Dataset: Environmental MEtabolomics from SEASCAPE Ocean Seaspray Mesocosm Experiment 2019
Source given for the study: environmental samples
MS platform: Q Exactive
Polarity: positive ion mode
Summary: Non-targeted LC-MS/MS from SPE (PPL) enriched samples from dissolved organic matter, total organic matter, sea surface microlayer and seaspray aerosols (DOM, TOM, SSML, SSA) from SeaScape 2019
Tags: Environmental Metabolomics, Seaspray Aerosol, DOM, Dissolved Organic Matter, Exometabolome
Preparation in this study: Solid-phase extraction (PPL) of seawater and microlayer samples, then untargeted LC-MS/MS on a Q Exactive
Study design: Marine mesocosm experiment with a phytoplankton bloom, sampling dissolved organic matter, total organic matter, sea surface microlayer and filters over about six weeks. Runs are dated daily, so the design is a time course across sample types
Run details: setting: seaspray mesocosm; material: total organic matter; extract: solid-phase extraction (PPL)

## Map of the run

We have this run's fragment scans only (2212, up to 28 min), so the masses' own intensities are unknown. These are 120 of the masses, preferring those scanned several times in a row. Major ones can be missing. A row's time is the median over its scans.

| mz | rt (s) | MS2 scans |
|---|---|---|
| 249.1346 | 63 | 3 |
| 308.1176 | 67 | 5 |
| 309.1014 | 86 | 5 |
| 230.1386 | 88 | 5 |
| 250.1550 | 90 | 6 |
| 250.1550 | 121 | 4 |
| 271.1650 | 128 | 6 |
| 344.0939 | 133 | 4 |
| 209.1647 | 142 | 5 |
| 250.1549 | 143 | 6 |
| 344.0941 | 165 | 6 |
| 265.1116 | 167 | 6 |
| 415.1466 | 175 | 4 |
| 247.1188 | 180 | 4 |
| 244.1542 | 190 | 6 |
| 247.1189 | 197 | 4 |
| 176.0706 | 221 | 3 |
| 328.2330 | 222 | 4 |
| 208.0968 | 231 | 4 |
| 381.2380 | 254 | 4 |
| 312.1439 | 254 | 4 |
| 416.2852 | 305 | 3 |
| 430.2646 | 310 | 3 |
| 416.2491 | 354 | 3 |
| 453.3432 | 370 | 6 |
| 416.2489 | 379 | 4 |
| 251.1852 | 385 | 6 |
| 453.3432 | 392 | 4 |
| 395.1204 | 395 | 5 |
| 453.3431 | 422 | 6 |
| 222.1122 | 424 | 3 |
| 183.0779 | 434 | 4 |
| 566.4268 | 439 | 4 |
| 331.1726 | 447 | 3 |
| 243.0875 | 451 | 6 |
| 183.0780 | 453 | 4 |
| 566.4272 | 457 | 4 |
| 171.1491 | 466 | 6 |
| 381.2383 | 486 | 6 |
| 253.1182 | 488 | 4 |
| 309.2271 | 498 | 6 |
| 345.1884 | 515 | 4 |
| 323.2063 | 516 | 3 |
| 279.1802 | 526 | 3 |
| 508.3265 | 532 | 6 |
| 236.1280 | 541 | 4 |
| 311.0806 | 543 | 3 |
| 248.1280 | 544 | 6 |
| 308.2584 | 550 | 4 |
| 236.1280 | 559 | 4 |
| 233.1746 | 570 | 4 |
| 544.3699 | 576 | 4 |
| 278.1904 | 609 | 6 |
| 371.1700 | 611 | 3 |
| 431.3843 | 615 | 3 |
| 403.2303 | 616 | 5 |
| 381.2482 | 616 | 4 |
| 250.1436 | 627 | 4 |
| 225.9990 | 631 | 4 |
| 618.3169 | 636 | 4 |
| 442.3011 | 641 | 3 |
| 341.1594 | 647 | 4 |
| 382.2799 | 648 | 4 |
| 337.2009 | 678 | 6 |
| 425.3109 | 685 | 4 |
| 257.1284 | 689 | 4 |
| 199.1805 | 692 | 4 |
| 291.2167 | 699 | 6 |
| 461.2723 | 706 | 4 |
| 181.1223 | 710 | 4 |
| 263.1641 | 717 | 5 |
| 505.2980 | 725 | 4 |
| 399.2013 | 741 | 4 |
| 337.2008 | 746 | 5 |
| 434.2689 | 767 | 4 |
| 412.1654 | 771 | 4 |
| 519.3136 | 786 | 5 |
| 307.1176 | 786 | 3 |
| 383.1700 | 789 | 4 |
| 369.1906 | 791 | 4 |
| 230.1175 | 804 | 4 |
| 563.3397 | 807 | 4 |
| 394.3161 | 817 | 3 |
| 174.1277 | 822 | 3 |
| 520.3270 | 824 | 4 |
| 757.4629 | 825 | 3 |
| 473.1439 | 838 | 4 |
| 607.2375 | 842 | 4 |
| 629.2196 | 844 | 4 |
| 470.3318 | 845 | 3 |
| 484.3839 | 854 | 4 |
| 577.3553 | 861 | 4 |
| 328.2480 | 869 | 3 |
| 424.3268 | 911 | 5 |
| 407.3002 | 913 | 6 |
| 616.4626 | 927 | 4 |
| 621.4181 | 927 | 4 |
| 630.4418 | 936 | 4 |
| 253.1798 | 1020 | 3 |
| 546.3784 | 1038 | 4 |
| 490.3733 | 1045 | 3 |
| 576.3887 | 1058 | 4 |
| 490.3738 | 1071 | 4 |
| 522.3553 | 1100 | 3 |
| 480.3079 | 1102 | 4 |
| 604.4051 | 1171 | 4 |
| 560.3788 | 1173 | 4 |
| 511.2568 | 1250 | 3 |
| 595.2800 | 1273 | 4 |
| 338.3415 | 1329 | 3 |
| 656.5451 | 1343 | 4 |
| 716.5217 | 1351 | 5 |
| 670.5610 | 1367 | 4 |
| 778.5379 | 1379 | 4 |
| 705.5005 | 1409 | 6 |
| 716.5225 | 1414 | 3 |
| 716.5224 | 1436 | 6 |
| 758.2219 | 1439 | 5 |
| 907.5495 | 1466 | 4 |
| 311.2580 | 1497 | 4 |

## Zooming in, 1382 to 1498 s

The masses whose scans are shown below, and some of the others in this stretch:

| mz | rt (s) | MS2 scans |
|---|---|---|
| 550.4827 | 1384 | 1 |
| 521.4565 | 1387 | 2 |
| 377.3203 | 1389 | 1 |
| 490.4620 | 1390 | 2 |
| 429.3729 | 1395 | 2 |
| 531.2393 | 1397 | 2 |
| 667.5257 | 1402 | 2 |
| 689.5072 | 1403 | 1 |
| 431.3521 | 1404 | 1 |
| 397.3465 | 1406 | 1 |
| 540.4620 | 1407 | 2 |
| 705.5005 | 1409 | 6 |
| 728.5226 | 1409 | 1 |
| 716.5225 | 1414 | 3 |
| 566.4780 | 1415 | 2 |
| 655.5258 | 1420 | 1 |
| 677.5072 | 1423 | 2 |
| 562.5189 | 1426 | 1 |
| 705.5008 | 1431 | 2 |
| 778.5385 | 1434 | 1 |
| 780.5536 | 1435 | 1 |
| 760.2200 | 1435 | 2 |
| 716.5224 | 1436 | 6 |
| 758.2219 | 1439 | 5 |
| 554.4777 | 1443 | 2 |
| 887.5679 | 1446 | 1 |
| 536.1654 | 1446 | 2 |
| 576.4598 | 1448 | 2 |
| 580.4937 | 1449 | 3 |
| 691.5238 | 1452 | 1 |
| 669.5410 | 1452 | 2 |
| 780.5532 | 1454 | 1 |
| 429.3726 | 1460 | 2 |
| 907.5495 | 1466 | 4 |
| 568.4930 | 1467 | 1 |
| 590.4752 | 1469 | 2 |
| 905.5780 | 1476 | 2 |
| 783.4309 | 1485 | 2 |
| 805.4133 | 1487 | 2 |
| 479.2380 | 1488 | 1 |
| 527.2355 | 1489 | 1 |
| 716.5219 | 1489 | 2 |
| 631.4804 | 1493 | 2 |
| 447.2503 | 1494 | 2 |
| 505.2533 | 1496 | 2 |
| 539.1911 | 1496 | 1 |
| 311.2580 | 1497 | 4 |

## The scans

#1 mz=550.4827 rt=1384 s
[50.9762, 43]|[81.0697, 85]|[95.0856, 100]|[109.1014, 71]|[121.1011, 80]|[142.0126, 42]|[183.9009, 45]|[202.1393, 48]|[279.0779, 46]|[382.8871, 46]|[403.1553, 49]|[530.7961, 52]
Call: Ion formula probably C34H64NO4+.
Peak formulas, by exact mass: 81.0697: C6H9+ | 95.0856: C7H11+ | 109.1014: C8H13+ | 121.1011: C9H13+

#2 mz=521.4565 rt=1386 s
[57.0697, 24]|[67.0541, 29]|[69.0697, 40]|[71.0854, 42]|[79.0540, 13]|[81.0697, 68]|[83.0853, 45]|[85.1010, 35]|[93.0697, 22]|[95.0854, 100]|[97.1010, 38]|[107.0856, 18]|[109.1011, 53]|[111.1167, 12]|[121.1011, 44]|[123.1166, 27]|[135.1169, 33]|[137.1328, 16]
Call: The ion is C33H61O4+. Likely class: Glycerolipids.
Peak formulas, by exact mass: 57.0697: C4H9+ | 67.0541: C5H7+ | 69.0697: C5H9+ | 71.0854: C5H11+ | 79.0540: C6H7+ | 81.0697: C6H9+ | 83.0853: C6H11+ | 85.1010: C6H13+ | 93.0697: C7H9+ | 95.0854: C7H11+ | 97.1010: C7H13+ | 107.0856: C8H11+ | 109.1011: C8H13+ | 111.1167: C8H15+ | 121.1011: C9H13+ | 123.1166: C9H15+ | 135.1169: C10H15+ | 137.1328: C10H17+

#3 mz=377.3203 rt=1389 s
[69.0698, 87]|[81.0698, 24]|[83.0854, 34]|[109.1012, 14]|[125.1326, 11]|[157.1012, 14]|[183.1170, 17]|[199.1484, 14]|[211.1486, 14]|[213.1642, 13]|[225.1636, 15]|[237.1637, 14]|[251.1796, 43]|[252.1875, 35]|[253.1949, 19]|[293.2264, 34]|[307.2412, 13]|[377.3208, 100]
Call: The ion is C28H41+. Likely class: Steroids and steroid derivatives.
Peak formulas, by exact mass: 69.0698: C5H9+ | 81.0698: C6H9+ | 83.0854: C6H11+ | 109.1012: C8H13+ | 125.1326: C9H17+ | 157.1012: C12H13+ | 183.1170: C14H15+ | 199.1484: C15H19+ | 211.1486: C16H19+ | 213.1642: C16H21+ | 225.1636: C17H21+ | 237.1637: C18H21+ | 251.1796: C19H23+ | 252.1875: C19H24+• | 253.1949: C19H25+ | 293.2264: C22H29+ (loss of C6H12) | 307.2412: C23H31+ (loss of C5H10) | 377.3208: C28H41+ (precursor)

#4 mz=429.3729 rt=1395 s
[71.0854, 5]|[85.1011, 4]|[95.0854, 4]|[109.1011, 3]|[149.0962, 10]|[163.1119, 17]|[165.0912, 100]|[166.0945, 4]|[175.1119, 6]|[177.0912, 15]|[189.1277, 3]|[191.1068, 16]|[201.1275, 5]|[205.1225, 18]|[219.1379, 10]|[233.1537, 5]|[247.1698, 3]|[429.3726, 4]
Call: The ion is C29H49O2+. Likely class: Prenol lipids.
Peak formulas, by exact mass: 71.0854: C5H11+ | 85.1011: C6H13+ | 95.0854: C7H11+ | 149.0962: C10H13O+ | 163.1119: C11H15O+ | 165.0912: C10H13O2+ | 175.1119: C12H15O+ | 177.0912: C11H13O2+ | 191.1068: C12H15O2+ | 201.1275: C14H17O+ | 205.1225: C13H17O2+ | 219.1379: C14H19O2+ | 233.1537: C15H21O2+ | 429.3726: C29H49O2+ (precursor)
Structure candidates, most likely first: 0.12 Cc1c(C)c2c(c(C)c1O)C=CC(C)(CCCC(C)CCCC(C)CCCC(C)C)O2 as [M+H]+ | 0.09 Tocopherylquinone, CC1=C(C)C(=O)C(CCC(C)(O)CCCC(C)CCCC(C)CCCC(C)C)=C(C)C1=O as [M+H-H2O]+ | 0.04 Cc1c(C)c2c(c(C)c1O)CCC(C)(CCCC(C)CCCC(C)CCCC(C)(C)O)O2 as [M+H-H2O]+ | 0.03 13-hydroxy-alpha-tocopherol, Cc1c(C)c2c(c(C)c1O)CCC(C)(CCCC(C)CCCC(C)CCCC(C)CO)O2 as [M+H-H2O]+ | 0.72 not listed

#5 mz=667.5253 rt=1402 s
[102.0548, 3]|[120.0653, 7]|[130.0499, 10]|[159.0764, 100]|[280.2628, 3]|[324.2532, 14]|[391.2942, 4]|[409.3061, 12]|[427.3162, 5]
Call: Likely formula C38H70N2O7 ([M+H]+, ion C38H71N2O7+). Likely class: Carboxylic acids and derivatives.
Peak formulas, by exact mass: 120.0653: C4H10NO3+ | 130.0499: C5H8NO3+ | 159.0764: C6H11N2O3+ | 324.2532: C19H34NO3+ | 409.3061: C23H41N2O4+ | 427.3162: C23H43N2O5+
Structure candidates for C38H70N2O7 [M+H]+, most likely first: 0.30 COC(=O)C(CO)NC(=O)CNC(=O)CC(CCCCCCCCCCCC(C)C)OC(=O)CCC=CCCCCCCCC(C)C | 0.04 CC(C)CCCCCCCC=CCCC(=O)OC(CCCCCCCCCCCC(C)C)CC(=O)NCC(=O)NC(C(=O)O)C(C)O (in silico) | 0.66 not listed

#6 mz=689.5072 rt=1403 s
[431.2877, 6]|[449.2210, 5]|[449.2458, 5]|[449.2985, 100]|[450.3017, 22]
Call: Elutes with scan 5, and the two masses fit one molecule, C38H70N2O7, as [M+H]+ there and [M+Na]+ here. That would make the ion C38H70N2NaO7+.
Peak formulas, by exact mass: 431.2877: C23H40N2NaO4+ | 449.2985: C23H42N2NaO5+

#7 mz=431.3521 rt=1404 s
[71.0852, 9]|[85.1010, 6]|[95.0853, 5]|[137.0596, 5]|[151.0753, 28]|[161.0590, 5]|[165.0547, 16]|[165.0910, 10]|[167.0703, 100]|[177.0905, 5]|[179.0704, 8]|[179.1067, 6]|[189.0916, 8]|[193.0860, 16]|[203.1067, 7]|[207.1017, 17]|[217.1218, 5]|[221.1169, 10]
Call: The ion is C28H47O3+. Likely class: Prenol lipids.
Peak formulas, by exact mass: 71.0852: C5H11+ | 85.1010: C6H13+ | 95.0853: C7H11+ | 137.0596: C8H9O2+ | 151.0753: C9H11O2+ | 161.0590: C10H9O2+ | 165.0547: C9H9O3+ | 165.0910: C10H13O2+ | 167.0703: C9H11O3+ | 177.0905: C11H13O2+ | 179.0704: C10H11O3+ | 179.1067: C11H15O2+ | 189.0916: C12H13O2+ | 193.0860: C11H13O3+ | 203.1067: C13H15O2+ | 207.1017: C12H15O3+ | 217.1218: C14H17O2+ | 221.1169: C13H17O3+

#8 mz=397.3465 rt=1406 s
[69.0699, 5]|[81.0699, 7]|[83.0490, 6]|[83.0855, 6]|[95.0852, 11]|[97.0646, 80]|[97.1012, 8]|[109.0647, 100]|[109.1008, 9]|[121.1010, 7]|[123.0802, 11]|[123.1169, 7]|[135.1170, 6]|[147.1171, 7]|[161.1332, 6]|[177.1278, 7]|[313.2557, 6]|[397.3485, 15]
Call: Likely formula C28H44O ([M+H]+, ion C28H45O+). Likely class: Steroids and steroid derivatives.
Peak formulas, by exact mass: 69.0699: C5H9+ | 81.0699: C6H9+ | 83.0490: C5H7O+ | 83.0855: C6H11+ | 95.0852: C7H11+ | 97.0646: C6H9O+ | 97.1012: C7H13+ | 109.0647: C7H9O+ | 109.1008: C8H13+ | 121.1010: C9H13+ | 123.0802: C8H11O+ | 123.1169: C9H15+ | 135.1170: C10H15+ | 147.1171: C11H15+ | 161.1332: C12H17+ | 177.1278: C12H17O+ | 397.3485: C28H45O+ (precursor)

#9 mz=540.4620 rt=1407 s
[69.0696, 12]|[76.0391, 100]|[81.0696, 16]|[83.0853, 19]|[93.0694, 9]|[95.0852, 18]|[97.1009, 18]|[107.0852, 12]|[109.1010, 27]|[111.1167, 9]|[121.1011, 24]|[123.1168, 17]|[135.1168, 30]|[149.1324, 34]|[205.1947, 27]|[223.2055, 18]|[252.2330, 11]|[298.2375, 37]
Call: The ion is C32H62NO5+. Likely class: Carboxylic acids and derivatives.
Peak formulas, by exact mass: 69.0696: C5H9+ | 76.0391: C2H6NO2+ | 81.0696: C6H9+ | 83.0853: C6H11+ | 93.0694: C7H9+ | 95.0852: C7H11+ | 97.1009: C7H13+ | 107.0852: C8H11+ | 109.1010: C8H13+ | 111.1167: C8H15+ | 121.1011: C9H13+ | 123.1168: C9H15+ | 135.1168: C10H15+ | 149.1324: C11H17+ | 205.1947: C15H25+ | 223.2055: C15H27O+ | 298.2375: C17H32NO3+

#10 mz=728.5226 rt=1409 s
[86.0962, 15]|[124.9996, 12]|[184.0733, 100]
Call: Level 3: PC 32:3 | C40H74NO8P | [M+H]+. Only the total of carbons and double bonds is known.
Peak formulas, by exact mass: 86.0962: C5H12N+ | 124.9996: C2H6O4P+ | 184.0733: C5H15NO4P+

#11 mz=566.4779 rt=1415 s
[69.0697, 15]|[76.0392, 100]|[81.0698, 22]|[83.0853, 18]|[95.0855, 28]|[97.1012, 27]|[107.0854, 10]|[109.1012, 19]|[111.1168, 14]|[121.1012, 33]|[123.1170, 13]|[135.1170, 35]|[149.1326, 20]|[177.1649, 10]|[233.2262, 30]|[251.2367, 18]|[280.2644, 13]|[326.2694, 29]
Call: The ion is C34H64NO5+. Likely class: Carboxylic acids and derivatives.
Peak formulas, by exact mass: 69.0697: C5H9+ | 76.0392: C2H6NO2+ | 81.0698: C6H9+ | 83.0853: C6H11+ | 95.0855: C7H11+ | 97.1012: C7H13+ | 107.0854: C8H11+ | 109.1012: C8H13+ | 111.1168: C8H15+ | 121.1012: C9H13+ | 123.1170: C9H15+ | 135.1170: C10H15+ | 149.1326: C11H17+ | 233.2262: C17H29+ | 251.2367: C17H31O+ | 326.2694: C19H36NO3+

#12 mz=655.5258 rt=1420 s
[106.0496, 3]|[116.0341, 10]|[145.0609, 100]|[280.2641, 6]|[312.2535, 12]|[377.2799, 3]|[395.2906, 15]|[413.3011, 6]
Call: Likely formula C37H70N2O7 ([M+H]+, ion C37H71N2O7+). Likely class: Carboxylic acids and derivatives.
Peak formulas, by exact mass: 116.0341: C4H6NO3+ | 145.0609: C5H9N2O3+ | 280.2641: C18H34NO+ | 312.2535: C18H34NO3+ | 395.2906: C22H39N2O4+ | 413.3011: C22H41N2O5+
Structure candidates for C37H70N2O7 [M+H]+, most likely first: 0.49 CC(C)CCCCCCCCCCCC(=O)OC(CCCCCCCCCCCC(C)C)CC(=O)NCC(=O)NC(CO)C(=O)O | 0.08 NAGlySer 15:0/17:0, CCCCCCCCCCCCCCC(=O)OC(CCCCCCCC)CCCCCCCC(=O)NCC(=O)NC(CO)C(=O)O | 0.43 not listed

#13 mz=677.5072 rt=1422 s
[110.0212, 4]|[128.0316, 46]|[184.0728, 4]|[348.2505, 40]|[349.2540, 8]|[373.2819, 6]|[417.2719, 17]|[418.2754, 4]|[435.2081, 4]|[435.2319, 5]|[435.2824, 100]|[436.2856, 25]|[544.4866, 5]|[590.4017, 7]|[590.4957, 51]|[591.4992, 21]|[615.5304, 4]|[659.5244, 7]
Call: Appears at about the same time as scan 12, and the two masses fit one molecule, C37H70N2O7, as [M+H]+ there and [M+Na]+ here. So this ion is probably C37H70N2NaO7+.
Peak formulas, by exact mass: 110.0212: C3H5NNaO2+ | 128.0316: C3H7NNaO3+ | 348.2505: C19H35NNaO3+ | 373.2819: C21H38N2NaO2+ | 417.2719: C22H38N2NaO4+ | 435.2824: C22H40N2NaO5+ | 590.4017: C32H57NNaO7+ (loss of C5H13N)
Structure candidates for C37H70N2O7 [M+Na]+, most likely first: 0.49 CC(C)CCCCCCCCCCCC(=O)OC(CCCCCCCCCCCC(C)C)CC(=O)NCC(=O)NC(CO)C(=O)O | 0.06 NAGlySer 15:0/17:0, CCCCCCCCCCCCCCC(=O)OC(CCCCCCCC)CCCCCCCC(=O)NCC(=O)NC(CO)C(=O)O | 0.05 CCCC(C)CCCCCCCCCC(CC(=O)NCC(=O)NC(CO)C(=O)O)OC(=O)CCCCCCCCCCCC(C)C | 0.40 not listed

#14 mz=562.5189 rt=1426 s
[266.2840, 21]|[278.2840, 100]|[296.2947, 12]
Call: Likely formula C36H67NO3 ([M+H]+, ion C36H68NO3+). Likely class: Fatty Acyls.
Peak formulas, by exact mass: 266.2840: C18H36N+ | 278.2840: C19H36N+ | 296.2947: C19H38NO+

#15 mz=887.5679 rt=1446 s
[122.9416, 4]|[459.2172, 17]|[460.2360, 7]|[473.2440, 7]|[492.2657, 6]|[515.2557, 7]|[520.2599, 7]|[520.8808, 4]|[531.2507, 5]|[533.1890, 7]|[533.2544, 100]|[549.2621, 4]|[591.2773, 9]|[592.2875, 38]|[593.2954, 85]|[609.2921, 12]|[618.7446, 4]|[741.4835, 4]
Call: Ion formula probably C55H75N4O6+.

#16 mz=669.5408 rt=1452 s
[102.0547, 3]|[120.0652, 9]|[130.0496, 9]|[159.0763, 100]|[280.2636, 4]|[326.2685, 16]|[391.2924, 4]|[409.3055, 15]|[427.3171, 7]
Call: Likely formula C38H72N2O7 ([M+H]+, ion C38H73N2O7+). Likely class: Carboxylic acids and derivatives.
Peak formulas, by exact mass: 120.0652: C4H10NO3+ | 130.0496: C5H8NO3+ | 159.0763: C6H11N2O3+ | 326.2685: C19H36NO3+ | 409.3055: C23H41N2O4+ | 427.3171: C23H43N2O5+

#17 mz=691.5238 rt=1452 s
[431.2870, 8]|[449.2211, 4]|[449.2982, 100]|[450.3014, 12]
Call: Comes out with scan 16, and together they fit one molecule, C38H72N2O7, as [M+H]+ there and [M+Na]+ here. The ion is then C38H72N2NaO7+.
Peak formulas, by exact mass: 431.2870: C23H40N2NaO4+ | 449.2982: C23H42N2NaO5+
Structure candidates for C38H72N2O7 [M+Na]+, most likely first: 0.10 CC(C)CCCCCCCCCCCC(=O)OC(CCCCCCCCCCCC(C)C)CC(=O)NCCC(=O)NC(CO)C(=O)O | 0.10 COC(=O)C(CO)NC(=O)CNC(=O)CC(CCCCCCCCCCCC(C)C)OC(=O)CCCCCCCCCCCC(C)C (in silico) | 0.04 CC(C)CCCCCCCCCCCC(=O)OC(CCCCCCCCCCCC(C)C)CC(=O)NCC(=O)NC(C(=O)O)C(C)O | 0.03 CC(C)CCCCCCCCCCCCC(CC(=O)NCC(=O)NC(CO)C(=O)O)OC(=O)CCCCCCCCCCCC(C)C (in silico) | 0.73 not listed

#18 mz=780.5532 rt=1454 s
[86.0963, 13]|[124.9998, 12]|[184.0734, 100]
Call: Lipid: PC 36:5 (C44H78NO8P, [M+H]+).
Peak formulas, by exact mass: 86.0963: C5H12N+ | 124.9998: C2H6O4P+ | 184.0734: C5H15NO4P+

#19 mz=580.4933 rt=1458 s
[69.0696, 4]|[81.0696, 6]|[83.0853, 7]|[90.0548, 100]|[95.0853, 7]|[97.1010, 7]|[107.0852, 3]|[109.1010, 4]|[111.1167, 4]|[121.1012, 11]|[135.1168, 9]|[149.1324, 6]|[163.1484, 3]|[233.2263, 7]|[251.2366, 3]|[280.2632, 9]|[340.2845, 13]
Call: The ion is C35H66NO5+. Likely class: Carboxylic acids and derivatives.
Peak formulas, by exact mass: 81.0696: C6H9+ | 83.0853: C6H11+ | 90.0548: C3H8NO2+ | 95.0853: C7H11+ | 97.1010: C7H13+ | 109.1010: C8H13+ | 121.1012: C9H13+ | 135.1168: C10H15+ | 149.1324: C11H17+ | 233.2263: C17H29+ | 280.2632: C18H34NO+ | 340.2845: C20H38NO3+

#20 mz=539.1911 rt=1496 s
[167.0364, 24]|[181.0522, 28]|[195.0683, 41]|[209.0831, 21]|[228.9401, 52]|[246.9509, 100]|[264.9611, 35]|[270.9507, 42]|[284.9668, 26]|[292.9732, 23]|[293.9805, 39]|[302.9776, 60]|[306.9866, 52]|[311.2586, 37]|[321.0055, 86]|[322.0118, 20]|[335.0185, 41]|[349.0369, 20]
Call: Not annotated.

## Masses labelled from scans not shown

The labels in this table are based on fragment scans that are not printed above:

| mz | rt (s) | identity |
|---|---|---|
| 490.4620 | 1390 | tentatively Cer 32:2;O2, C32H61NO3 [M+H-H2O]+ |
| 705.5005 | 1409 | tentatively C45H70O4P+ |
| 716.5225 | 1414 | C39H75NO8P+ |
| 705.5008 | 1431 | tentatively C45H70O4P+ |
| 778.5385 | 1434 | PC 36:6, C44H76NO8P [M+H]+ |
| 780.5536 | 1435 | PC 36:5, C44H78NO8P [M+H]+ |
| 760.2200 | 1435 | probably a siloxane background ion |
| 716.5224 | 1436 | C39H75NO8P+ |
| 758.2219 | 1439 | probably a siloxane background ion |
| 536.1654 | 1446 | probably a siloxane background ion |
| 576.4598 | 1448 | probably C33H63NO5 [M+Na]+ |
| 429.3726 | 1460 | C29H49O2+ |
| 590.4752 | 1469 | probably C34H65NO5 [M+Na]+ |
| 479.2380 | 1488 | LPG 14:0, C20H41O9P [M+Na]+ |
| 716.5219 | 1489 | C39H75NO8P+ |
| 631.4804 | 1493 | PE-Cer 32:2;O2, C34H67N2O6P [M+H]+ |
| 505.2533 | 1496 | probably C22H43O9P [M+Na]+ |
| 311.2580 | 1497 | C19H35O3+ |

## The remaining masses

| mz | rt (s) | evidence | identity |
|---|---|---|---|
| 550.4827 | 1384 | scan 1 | tentatively C34H64NO4+ |
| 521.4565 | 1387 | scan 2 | C33H61O4+ |
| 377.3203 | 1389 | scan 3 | C28H41+ |
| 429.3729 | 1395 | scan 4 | C29H49O2+ |
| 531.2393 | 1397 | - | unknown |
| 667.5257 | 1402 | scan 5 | probably C38H70N2O7 [M+H]+ |
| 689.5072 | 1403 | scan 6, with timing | probably [M+Na]+ of the molecule that gives 667.5257 (C38H70N2O7) |
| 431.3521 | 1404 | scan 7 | C28H47O3+ |
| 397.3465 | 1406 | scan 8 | probably C28H44O [M+H]+ |
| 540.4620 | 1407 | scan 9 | C32H62NO5+ |
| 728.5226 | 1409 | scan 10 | PC 32:3, C40H74NO8P [M+H]+ |
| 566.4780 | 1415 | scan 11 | C34H64NO5+ |
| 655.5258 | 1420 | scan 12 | probably C37H70N2O7 [M+H]+ |
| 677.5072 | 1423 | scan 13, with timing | probably [M+Na]+ of the molecule that gives 655.5258 (C37H70N2O7) |
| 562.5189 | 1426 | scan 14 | probably C36H67NO3 [M+H]+ |
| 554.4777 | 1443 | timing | probably [M+H]+ of the molecule that gives 576.4598 (C33H63NO5) |
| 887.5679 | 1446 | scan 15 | tentatively C55H75N4O6+ |
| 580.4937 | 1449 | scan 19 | C35H66NO5+ |
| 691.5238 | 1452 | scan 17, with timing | probably [M+Na]+ of the molecule that gives 669.5410 (C38H72N2O7) |
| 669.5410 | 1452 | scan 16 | probably C38H72N2O7 [M+H]+ |
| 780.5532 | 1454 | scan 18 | PC 36:5, C44H78NO8P [M+H]+ |
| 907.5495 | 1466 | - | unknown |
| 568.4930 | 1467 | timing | probably [M+H]+ of the molecule that gives 590.4752 (C34H65NO5) |
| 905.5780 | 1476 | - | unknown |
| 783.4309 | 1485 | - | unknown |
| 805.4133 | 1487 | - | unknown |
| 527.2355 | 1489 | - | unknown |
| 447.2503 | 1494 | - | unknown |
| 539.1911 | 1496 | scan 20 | unknown |

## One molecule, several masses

- At 1402 s, 2 masses probably come from one molecule, C38H70N2O7: 667.5257 [M+H]+ and 689.5072 [M+Na]+.
- At 1420 s, 2 masses probably come from one molecule, C37H70N2O7: 655.5258 [M+H]+ and 677.5072 [M+Na]+.
- At 1448 s, 2 masses probably come from one molecule, C33H63NO5: 576.4598 [M+Na]+ and 554.4777 [M+H]+.
- At 1452 s, 2 masses probably come from one molecule, C38H72N2O7: 669.5410 [M+H]+ and 691.5238 [M+Na]+.
- At 1469 s, 2 masses probably come from one molecule, C34H65NO5: 590.4752 [M+Na]+ and 568.4930 [M+H]+.